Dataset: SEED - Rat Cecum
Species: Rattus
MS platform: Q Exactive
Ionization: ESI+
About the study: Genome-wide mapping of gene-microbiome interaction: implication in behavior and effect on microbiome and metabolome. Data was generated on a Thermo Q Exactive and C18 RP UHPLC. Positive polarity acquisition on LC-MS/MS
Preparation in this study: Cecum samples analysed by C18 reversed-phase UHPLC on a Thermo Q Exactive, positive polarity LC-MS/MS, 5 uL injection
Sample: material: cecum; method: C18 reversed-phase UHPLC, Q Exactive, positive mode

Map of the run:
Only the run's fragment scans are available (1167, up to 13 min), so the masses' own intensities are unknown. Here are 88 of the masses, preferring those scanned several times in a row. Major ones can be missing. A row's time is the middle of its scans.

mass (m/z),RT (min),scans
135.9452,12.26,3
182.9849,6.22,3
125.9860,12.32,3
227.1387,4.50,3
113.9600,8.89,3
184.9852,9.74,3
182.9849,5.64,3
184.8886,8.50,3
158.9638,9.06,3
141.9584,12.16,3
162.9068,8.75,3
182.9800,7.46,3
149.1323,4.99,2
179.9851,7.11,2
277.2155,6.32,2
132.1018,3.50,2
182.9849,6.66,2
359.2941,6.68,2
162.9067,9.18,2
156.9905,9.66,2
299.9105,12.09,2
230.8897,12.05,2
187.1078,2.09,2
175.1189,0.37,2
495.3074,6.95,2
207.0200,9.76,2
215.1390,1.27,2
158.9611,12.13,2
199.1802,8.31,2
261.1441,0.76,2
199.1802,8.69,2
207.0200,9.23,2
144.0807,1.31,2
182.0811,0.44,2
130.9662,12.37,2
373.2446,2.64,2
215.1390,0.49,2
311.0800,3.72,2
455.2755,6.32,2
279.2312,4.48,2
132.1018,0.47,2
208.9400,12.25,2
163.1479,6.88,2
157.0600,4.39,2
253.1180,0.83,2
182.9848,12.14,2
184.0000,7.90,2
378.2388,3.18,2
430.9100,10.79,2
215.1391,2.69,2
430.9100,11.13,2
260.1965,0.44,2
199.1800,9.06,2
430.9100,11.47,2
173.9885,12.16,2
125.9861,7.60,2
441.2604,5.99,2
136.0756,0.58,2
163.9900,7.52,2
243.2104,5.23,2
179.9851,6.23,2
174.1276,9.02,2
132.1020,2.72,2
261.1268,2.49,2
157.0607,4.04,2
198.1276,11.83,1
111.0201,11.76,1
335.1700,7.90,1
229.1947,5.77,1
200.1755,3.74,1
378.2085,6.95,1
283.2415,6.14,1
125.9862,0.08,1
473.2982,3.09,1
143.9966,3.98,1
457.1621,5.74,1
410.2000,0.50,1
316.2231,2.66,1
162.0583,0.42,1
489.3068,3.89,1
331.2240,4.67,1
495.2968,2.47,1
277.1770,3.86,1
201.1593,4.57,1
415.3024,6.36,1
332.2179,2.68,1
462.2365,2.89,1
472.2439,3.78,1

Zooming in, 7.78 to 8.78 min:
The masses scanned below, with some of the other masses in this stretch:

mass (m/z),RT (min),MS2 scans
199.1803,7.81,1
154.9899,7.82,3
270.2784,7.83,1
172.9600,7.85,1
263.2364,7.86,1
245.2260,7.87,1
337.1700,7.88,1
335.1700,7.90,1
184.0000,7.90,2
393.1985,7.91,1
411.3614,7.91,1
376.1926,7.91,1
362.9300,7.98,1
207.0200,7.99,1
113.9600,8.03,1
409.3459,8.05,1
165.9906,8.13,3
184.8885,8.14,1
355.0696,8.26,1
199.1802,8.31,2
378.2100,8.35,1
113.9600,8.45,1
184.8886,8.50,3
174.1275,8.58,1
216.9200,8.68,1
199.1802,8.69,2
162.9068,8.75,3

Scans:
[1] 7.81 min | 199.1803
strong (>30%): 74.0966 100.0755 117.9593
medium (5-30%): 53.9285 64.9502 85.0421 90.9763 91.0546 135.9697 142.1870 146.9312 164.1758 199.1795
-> Ion C11H23N2O+, likely [M+H]+ of C11H22N2O; structure open. Estimated probability 0.74. Likely class: Organic carbonic acids and derivatives.
Assigned peaks: 74.0966: C4H12N+ | 91.0546: C7H7+ | 100.0755: C5H10NO+ (loss of C6H13N) | 199.1795: C11H23N2O+ precursor
Possible structures for C11H22N2O [M+H]+ (probability): 3-cyclohexyl-1,1-diethylurea, CCN(CC)C(=O)NC1CCCCC1, p=49% | not listed, p=51%

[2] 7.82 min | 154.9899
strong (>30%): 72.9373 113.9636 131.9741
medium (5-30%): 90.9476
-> Likely inorganic or metal-containing ion. Estimated probability 0.80.

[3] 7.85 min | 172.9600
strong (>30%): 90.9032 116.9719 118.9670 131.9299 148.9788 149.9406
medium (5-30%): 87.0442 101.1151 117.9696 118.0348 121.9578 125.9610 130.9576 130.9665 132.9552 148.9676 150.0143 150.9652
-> Likely inorganic or metal-containing ion. Estimated probability 0.80.

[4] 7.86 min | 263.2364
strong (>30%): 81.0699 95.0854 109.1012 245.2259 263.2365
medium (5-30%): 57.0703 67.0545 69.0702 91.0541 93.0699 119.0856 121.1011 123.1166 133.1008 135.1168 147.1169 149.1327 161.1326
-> The ion is C18H31O+. Estimated probability 1.00. Likely class: Fatty Acyls.
Assigned peaks: 57.0703: C4H9+ | 67.0545: C5H7+ | 69.0702: C5H9+ | 81.0699: C6H9+ | 91.0541: C7H7+ | 93.0699: C7H9+ | 95.0854: C7H11+ | 109.1012: C8H13+ | 119.0856: C9H11+ | 121.1011: C9H13+ | 123.1166: C9H15+ | 133.1008: C10H13+ | 135.1168: C10H15+ | 147.1169: C11H15+ | 149.1327: C11H17+ | 161.1326: C12H17+ | 245.2259: C18H29+ (loss of H2O) | 263.2365: C18H31O+ precursor

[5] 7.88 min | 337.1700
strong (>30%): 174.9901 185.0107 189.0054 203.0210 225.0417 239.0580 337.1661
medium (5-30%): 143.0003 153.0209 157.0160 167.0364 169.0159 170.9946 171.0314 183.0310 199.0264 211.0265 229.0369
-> Likely nickel adduct ion: NiC15H35O2S+. Estimated probability 0.66.

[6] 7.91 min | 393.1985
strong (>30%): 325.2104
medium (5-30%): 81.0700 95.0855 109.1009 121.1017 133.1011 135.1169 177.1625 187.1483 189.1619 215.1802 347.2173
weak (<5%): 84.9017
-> Fragments with one fitting formula: 135.1169 C10H15+, 133.1011 C10H13+, 121.1017 C9H13+, 109.1009 C8H13+, 95.0855 C7H11+, 81.0700 C6H9+.

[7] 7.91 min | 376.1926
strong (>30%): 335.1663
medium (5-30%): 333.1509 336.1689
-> Ranked ion formulas (unconfirmed): C21H30NO3S+, score 0.32.

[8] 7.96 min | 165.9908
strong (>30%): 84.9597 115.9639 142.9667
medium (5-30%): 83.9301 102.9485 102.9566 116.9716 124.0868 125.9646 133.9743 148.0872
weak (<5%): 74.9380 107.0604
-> Likely inorganic or metal-containing ion. Estimated probability 0.80.

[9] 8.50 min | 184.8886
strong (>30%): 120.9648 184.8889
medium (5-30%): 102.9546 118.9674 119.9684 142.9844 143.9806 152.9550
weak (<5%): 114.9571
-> Likely inorganic or metal-containing ion. Estimated probability 0.80.

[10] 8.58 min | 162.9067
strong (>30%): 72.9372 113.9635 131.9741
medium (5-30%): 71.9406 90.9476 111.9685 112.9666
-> Likely inorganic or metal-containing ion. Estimated probability 0.80.

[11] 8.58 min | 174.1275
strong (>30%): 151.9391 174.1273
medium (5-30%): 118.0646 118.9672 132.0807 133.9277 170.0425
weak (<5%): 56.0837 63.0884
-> Ion formula probably C12H16N+. This scan alone may not settle the call.

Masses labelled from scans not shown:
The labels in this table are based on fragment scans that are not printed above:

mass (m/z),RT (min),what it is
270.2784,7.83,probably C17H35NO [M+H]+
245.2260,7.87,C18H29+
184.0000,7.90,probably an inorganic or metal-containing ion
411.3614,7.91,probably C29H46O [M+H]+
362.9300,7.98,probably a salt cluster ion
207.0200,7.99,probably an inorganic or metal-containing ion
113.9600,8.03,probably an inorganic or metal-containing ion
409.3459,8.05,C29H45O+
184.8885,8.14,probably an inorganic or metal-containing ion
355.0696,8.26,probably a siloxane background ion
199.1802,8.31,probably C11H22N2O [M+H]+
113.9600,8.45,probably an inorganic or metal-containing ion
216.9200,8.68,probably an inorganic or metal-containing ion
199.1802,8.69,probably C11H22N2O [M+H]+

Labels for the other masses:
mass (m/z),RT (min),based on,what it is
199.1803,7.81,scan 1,probably C11H22N2O [M+H]+
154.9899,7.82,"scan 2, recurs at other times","probably an inorganic or metal-containing ion (perhaps background, or a peak's tail)"
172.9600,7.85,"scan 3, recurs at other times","probably an inorganic or metal-containing ion (perhaps background, or a peak's tail)"
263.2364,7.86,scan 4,C18H31O+
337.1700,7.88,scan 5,probably a nickel adduct ion
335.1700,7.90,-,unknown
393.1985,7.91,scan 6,unknown
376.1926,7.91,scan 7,unknown
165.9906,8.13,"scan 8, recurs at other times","probably an inorganic or metal-containing ion (perhaps background, or a peak's tail)"
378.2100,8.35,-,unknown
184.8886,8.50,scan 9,probably an inorganic or metal-containing ion
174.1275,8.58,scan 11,tentatively C12H16N+
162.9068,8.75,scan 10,probably an inorganic or metal-containing ion